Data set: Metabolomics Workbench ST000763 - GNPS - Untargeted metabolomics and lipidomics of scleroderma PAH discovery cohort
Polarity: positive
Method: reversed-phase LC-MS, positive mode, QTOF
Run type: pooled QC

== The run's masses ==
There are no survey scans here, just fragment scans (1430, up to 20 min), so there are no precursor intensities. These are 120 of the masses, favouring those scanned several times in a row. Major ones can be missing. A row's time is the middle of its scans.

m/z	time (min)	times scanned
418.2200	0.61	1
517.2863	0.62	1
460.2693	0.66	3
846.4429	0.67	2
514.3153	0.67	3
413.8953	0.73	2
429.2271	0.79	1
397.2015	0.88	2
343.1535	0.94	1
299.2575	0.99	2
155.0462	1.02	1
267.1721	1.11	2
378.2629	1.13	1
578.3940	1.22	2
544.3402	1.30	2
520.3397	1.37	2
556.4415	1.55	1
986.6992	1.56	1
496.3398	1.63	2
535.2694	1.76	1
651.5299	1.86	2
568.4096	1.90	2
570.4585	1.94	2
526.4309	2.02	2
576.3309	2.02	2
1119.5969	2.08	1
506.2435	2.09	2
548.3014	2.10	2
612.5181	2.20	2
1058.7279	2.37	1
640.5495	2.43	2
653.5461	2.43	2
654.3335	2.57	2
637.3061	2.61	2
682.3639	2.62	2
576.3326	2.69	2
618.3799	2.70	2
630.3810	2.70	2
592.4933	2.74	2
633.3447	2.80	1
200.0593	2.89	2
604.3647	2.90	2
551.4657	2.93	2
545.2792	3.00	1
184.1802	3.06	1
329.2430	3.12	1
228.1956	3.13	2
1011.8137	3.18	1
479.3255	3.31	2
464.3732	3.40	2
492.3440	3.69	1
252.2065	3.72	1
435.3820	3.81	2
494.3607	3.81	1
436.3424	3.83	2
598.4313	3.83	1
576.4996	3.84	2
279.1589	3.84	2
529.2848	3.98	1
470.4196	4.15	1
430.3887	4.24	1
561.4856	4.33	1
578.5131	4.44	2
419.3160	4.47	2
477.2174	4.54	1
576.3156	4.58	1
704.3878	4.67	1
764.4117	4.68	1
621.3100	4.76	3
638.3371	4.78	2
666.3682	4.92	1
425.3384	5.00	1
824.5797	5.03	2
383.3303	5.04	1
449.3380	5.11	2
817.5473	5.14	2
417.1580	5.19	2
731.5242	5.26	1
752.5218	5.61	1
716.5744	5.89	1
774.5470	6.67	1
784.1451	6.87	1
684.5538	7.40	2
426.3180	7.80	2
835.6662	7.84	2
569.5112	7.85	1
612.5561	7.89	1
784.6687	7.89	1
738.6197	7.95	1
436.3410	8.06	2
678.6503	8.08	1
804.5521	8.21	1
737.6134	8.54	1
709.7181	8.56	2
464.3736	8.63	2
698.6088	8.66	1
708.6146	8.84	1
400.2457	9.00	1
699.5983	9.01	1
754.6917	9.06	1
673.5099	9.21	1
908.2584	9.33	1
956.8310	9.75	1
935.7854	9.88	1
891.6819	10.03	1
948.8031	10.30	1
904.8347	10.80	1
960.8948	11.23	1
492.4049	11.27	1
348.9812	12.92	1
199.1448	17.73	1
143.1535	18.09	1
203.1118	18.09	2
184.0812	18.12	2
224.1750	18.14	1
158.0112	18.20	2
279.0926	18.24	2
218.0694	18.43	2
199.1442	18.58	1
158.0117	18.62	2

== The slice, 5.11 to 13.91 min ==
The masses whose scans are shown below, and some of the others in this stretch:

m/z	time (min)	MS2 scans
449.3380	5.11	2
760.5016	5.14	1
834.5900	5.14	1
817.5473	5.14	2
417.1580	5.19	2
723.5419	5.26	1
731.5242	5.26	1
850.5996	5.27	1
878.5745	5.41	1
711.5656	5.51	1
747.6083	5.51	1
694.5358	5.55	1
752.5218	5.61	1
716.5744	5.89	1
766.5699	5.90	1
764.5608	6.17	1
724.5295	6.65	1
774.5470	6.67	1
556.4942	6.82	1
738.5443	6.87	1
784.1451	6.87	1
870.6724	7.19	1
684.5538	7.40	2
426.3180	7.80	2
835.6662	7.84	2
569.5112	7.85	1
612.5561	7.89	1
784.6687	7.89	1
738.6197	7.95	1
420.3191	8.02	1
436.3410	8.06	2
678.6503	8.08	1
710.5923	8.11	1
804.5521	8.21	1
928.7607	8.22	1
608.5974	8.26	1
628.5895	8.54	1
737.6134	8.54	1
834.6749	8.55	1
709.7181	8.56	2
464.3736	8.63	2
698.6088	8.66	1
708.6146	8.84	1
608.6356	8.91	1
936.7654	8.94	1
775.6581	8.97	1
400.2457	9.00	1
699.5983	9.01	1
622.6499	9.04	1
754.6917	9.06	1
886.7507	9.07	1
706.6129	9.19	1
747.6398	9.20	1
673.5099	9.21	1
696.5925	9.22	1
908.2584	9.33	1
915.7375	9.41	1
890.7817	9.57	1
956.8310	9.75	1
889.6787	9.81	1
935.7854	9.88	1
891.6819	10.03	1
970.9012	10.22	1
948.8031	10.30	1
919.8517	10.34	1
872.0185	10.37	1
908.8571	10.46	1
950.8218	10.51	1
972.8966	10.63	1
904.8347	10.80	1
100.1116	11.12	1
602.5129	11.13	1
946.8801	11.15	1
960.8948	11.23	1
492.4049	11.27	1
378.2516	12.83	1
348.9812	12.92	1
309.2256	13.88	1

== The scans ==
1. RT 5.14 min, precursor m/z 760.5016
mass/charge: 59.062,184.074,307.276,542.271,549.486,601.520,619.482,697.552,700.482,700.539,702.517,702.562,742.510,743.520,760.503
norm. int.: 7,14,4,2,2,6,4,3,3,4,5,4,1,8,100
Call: Neutral losses: C2H4O2 to 700.482, C2H8NO4P to 619.482.

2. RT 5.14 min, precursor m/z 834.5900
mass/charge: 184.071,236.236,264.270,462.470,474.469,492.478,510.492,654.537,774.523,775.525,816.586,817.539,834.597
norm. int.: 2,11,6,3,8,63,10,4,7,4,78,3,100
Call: A weak lead: Hex2Cer 32:1;O2, C44H83NO13, [M+H]+. Confidence 0.57.
Assigned peaks:
- 264.270 = C18H34N+
- 474.469 = C32H60NO+
- 492.478 = C32H62NO2+
- 510.492 = C32H64NO3+
- 775.525 = C41H75O13+ loss of C3H9N
- 816.586 = C44H82NO12+ loss of H2O
- 834.597 = precursor

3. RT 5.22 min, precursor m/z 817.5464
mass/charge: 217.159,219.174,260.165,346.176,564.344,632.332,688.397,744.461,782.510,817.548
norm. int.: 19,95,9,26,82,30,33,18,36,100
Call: Likely formula C48H69N3O7 ([M+NH4]+, ion C48H73N4O7+). Confidence 0.74.
Ranked candidates for C48H69N3O7 [M+NH4]+:
- CC(C)(C)c1cc(Cn2c(=O)n(Cc3cc(C(C)(C)C)c(O)c(C(C)(C)C)c3)c(=O)n(C(O)c3cc(C(C)(C)C)c(O)c(C(C)(C)C)c3)c2=O)cc(C(C)(C)C)c1O (in silico): 0.12
- CC(C)(C)c1cc(Cn2c(=O)n(Cc3cc(C(C)(C)C)c(O)c(C(C)(C)C)c3)c(=O)n(Cc3cc(C(C)(C)C)c(O)c(C(C)(C)CO)c3)c2=O)cc(C(C)(C)C)c1O (in silico): 0.04
- not listed: 0.84
Assigned peaks:
- 217.159 = C15H21O+
- 219.174 = C15H23O+
- 260.165 = C16H22NO2+
- 346.176 = C18H24N3O4+
- 564.344 = C33H46N3O5+
- 632.332 = C36H46N3O7+
- 688.397 = C40H54N3O7+
- 744.461 = C44H62N3O7+ loss of C4H11N
- 782.510 = C48H68N3O6+ loss of H2O + NH3
- 817.548 = precursor

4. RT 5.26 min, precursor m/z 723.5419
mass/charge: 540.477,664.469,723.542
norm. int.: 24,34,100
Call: A weak lead: SM 34:2;O2, C39H77N2O6P, [M+Na]+. Confidence 0.55.
Assigned peaks:
- 664.469 = C36H68NNaO6P+ loss of C3H9N
- 723.542 = precursor

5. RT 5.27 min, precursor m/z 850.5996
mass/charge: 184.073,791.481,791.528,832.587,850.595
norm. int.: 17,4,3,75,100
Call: Probably PC 40:6;O, C48H84NO9P, as [M+H]+. Confidence 0.84.
Assigned peaks:
- 832.587 = C48H83NO8P+ loss of H2O
- 850.595 = precursor

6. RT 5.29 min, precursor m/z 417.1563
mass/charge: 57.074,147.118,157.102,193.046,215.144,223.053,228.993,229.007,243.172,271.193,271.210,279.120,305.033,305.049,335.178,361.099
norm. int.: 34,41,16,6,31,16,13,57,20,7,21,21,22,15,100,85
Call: By mass alone: 157.102 C12H13+, 147.118 C11H15+.

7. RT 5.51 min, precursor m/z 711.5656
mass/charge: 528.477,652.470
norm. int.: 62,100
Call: Ion formula probably C37H80N2O8P+. This ion alone may not settle the call.

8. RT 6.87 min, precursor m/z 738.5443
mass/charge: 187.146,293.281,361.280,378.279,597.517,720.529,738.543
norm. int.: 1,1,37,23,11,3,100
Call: Ion formula probably C42H77NO7P+. This spectrum alone may not be enough to confirm it.

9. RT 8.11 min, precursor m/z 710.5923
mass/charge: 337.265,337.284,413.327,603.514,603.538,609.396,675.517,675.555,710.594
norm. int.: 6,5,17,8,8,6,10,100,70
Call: Ion formula probably C42H80NO7+. Confidence 0.50.
Assigned peaks:
- 413.327 = C24H45O5+
- 603.538 = C39H71O4+
- 675.555 = C42H75O6+ loss of H2O + NH3
- 710.594 = precursor

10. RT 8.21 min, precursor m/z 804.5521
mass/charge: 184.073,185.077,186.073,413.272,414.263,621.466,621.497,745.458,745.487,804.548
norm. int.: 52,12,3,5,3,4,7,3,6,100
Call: Ion formula probably C44H80NNaO8P+. Confidence 0.73.
Assigned peaks:
- 413.272 = C26H37O4+
- 804.548 = precursor

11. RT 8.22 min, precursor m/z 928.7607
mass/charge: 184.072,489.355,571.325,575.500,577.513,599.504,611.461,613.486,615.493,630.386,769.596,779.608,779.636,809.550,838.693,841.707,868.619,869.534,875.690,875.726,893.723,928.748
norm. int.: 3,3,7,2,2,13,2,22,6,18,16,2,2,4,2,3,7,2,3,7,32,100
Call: Ion formula probably C57H102NO8+. This spectrum alone may not be enough to confirm it. Confidence 0.63.
Assigned peaks:
- 489.355 = C37H45+
- 599.504 = C39H67O4+
- 613.486 = C39H65O5+
- 769.596 = C48H81O7+
- 838.693 = C53H92NO6+ loss of C4H10O2
- 875.726 = C53H97NO8+•
- 893.723 = C57H97O7+ loss of H2O + NH3

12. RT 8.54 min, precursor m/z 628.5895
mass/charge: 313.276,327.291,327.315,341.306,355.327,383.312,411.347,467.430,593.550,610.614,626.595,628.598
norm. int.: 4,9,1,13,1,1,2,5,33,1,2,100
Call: [M+NH4]+ of DG 17:0_18:0, C38H74O5 (rule-based lipid annotation).
Assigned peaks:
- 313.276 = C19H37O3+
- 327.291 = C20H39O3+
- 341.306 = C21H41O3+
- 593.550 = C38H73O4+ loss of H2O + NH3

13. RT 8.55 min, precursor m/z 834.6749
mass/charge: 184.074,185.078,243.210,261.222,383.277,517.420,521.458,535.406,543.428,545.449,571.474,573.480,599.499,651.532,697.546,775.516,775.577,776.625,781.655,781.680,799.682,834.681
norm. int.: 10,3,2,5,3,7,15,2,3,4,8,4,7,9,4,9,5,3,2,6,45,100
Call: Ion formula probably C48H93NNaO8+. This ion alone may not settle the call.

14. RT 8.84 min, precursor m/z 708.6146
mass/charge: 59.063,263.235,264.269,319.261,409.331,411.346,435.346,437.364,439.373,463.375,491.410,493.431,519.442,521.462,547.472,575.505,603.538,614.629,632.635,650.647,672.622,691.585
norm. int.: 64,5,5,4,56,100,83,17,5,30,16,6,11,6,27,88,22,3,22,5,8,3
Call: The ion is C43H82NO6+. Confidence 1.00. Likely class: Glycerolipids.
Assigned peaks:
- 264.269 = C18H34N+
- 409.331 = C25H45O4+
- 411.346 = C25H47O4+
- 435.346 = C27H47O4+
- 437.364 = C27H49O4+
- 491.410 = C31H55O4+
- 519.442 = C33H59O4+
- 547.472 = C35H63O4+
- 575.505 = C37H67O4+
- 603.538 = C39H71O4+

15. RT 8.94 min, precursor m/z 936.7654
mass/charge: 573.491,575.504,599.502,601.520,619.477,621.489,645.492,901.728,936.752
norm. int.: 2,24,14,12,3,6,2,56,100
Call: The ion is C57H103NNaO7+. This ion alone may not settle the call. Confidence 0.91.
Assigned peaks:
- 573.491 = C37H65O4+
- 621.489 = C39H66NaO4+

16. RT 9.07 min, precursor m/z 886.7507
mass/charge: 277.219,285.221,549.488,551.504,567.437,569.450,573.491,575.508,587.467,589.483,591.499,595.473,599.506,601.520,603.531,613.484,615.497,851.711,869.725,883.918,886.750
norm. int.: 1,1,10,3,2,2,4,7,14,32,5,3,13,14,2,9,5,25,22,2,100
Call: Ion formula probably C55H100NO7+.
Assigned peaks:
- 549.488 = C35H65O4+
- 551.504 = C35H67O4+
- 573.491 = C37H65O4+
- 575.508 = C37H67O4+
- 587.467 = C37H63O5+
- 589.483 = C37H65O5+
- 591.499 = C37H67O5+
- 599.506 = C39H67O4+
- 601.520 = C39H69O4+
- 613.484 = C39H65O5+
- 851.711 = C55H95O6+ loss of H2O + NH3
- 869.725 = C55H97O7+ loss of NH3
- 886.750 = precursor

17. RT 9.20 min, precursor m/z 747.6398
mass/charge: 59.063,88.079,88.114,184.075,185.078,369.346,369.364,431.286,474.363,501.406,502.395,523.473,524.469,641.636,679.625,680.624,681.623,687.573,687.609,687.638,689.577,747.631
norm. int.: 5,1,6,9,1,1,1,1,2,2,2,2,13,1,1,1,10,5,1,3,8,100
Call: Level 3: SM 37:0;O2 | C42H87N2O6P | [M+H]+.
Assigned peaks:
- 501.406 = C29H58O4P+
- 687.573 = C40H80O6P+ loss of C2H8N2
- 687.609 = C41H84O5P+ loss of CH4N2O
- 747.631 = precursor

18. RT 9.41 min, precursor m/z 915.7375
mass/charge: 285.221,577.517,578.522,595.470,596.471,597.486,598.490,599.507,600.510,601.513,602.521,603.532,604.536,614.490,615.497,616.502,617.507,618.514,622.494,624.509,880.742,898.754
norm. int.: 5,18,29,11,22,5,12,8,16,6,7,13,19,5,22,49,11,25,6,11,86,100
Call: Ion formula probably C58H100NaO6+. This ion alone may not settle the call.

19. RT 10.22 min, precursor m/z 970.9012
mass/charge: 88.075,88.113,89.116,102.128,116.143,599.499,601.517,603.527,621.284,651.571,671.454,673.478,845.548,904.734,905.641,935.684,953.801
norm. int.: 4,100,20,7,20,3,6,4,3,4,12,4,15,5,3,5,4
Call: By mass alone: 116.143 C7H18N+, 102.128 C6H16N+, 88.113 C5H14N+.

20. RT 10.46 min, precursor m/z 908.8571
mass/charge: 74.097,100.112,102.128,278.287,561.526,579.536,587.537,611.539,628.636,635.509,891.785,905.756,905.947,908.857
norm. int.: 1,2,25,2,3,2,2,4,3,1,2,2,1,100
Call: By mass alone: 102.128 C6H16N+, 100.112 C6H14N+.

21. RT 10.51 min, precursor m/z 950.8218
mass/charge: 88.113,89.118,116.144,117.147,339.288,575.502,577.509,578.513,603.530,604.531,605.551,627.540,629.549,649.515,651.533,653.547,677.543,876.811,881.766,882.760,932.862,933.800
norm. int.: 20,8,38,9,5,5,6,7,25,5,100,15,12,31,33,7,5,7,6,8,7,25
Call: The ion is C61H108NO6+. Confidence 0.99.
Assigned peaks:
- 575.502 = C37H67O4+
- 605.551 = C39H73O4+
- 627.540 = C41H71O4+
- 629.549 = C41H73O4+
- 882.760 = C56H100NO6+ loss of C5H8

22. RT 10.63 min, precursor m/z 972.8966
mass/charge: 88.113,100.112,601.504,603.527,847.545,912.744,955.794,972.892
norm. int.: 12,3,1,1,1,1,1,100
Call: Ion formula probably C62H118NO6+. Confidence 0.82.
Assigned peaks:
- 603.527 = C38H69NO4+•
- 972.892 = precursor

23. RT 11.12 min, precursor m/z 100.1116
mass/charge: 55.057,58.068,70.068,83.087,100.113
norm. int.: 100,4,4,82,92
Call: The ion is C6H14N+. A better scan would help confirm this.

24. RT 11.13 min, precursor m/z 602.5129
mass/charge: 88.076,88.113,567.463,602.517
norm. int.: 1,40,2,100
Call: Ion formula probably C38H68NO4+. A better scan would help confirm this. Confidence 0.70.
Assigned peaks:
- 88.113 = C5H14N+
- 602.517 = precursor

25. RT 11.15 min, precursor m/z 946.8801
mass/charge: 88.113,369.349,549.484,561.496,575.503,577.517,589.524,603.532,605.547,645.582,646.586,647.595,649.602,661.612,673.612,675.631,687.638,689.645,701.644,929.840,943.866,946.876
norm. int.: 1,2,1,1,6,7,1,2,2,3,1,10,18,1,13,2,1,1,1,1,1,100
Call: The ion is best explained as C60H116NO6+.
Assigned peaks:
- 575.503 = C37H67O4+
- 589.524 = C38H69O4+
- 645.582 = C42H77O4+
- 661.612 = C43H81O4+
- 673.612 = C44H81O4+
- 675.631 = C44H83O4+
- 689.645 = C45H85O4+
- 701.644 = C46H85O4+
- 946.876 = precursor

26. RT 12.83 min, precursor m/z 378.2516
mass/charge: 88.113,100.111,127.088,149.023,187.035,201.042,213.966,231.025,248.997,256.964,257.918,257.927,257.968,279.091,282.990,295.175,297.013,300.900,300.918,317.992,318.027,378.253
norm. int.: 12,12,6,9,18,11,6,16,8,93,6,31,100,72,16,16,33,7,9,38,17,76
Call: By mass alone: 127.088 C6H11N2O+.

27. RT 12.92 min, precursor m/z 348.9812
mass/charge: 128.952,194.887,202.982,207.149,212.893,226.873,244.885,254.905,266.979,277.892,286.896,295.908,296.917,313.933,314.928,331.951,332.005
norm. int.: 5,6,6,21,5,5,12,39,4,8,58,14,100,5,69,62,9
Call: Reads as inorganic or metal-containing ion. Confidence 0.65.

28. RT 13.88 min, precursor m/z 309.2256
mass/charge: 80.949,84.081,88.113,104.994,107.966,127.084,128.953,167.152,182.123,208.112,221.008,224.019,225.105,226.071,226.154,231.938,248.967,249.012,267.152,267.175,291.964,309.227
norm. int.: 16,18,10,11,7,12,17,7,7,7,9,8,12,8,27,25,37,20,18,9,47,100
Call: By mass alone: 88.113 C5H14N+, 84.081 C5H10N+. Often a marker: 84.081 (lysine or pipecolate immonium); isomers are possible.

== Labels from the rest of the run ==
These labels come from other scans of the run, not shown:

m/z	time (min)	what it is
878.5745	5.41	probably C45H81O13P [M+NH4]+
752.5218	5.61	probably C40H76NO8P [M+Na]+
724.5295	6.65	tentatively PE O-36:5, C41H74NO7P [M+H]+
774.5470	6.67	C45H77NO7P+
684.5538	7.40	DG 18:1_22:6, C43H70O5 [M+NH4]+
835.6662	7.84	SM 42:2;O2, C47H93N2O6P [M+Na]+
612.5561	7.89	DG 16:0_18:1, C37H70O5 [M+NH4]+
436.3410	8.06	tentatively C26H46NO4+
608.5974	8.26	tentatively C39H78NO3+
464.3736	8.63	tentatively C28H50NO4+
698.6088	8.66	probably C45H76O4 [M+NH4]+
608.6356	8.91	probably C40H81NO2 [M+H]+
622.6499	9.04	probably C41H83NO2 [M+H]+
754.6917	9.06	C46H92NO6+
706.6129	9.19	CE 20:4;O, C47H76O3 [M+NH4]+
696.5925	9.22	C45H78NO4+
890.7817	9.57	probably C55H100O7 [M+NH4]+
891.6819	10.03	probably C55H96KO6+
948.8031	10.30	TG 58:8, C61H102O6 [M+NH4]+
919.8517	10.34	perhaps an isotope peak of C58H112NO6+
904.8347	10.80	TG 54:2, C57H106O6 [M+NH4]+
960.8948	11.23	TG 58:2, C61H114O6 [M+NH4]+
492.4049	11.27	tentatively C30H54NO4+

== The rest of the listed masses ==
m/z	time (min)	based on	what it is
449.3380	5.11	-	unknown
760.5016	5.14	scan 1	unknown
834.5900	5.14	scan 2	tentatively Hex2Cer 32:1;O2, C44H83NO13 [M+H]+
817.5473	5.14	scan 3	probably C48H69N3O7 [M+NH4]+
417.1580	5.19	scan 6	unknown
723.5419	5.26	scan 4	tentatively SM 34:2;O2, C39H77N2O6P [M+Na]+
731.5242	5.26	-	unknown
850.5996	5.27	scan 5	likely PC 40:6;O, C48H84NO9P [M+H]+
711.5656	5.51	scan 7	tentatively C37H80N2O8P+
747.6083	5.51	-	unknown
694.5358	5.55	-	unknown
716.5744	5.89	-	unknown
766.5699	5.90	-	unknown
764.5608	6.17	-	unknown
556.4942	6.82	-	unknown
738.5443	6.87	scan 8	tentatively C42H77NO7P+
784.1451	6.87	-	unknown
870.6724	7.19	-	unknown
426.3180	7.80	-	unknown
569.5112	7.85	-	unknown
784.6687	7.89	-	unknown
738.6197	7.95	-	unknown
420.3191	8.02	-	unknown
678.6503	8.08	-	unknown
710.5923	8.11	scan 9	tentatively C42H80NO7+
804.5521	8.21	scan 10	tentatively C44H80NNaO8P+
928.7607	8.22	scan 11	tentatively C57H102NO8+
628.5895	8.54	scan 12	DG 17:0_18:0, C38H74O5 [M+NH4]+
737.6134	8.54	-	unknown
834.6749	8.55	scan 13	tentatively C48H93NNaO8+
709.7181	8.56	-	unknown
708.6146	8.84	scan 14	C43H82NO6+
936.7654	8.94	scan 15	probably C57H103NNaO7+
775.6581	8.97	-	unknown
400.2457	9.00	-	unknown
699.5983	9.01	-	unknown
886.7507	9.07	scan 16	tentatively C55H100NO7+
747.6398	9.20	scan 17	SM 37:0;O2, C42H87N2O6P [M+H]+
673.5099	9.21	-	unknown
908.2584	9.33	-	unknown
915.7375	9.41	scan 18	tentatively C58H100NaO6+
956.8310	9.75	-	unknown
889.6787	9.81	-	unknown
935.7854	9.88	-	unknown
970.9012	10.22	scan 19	unknown
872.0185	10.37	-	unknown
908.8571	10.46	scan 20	unknown
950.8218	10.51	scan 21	C61H108NO6+
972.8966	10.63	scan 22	tentatively C62H118NO6+
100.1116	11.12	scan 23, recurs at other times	probably C6H14N+ (perhaps background, or a peak's tail)
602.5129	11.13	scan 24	tentatively C38H68NO4+
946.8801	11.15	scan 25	C60H116NO6+
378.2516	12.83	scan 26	unknown
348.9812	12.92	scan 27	probably an inorganic or metal-containing ion
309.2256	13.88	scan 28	unknown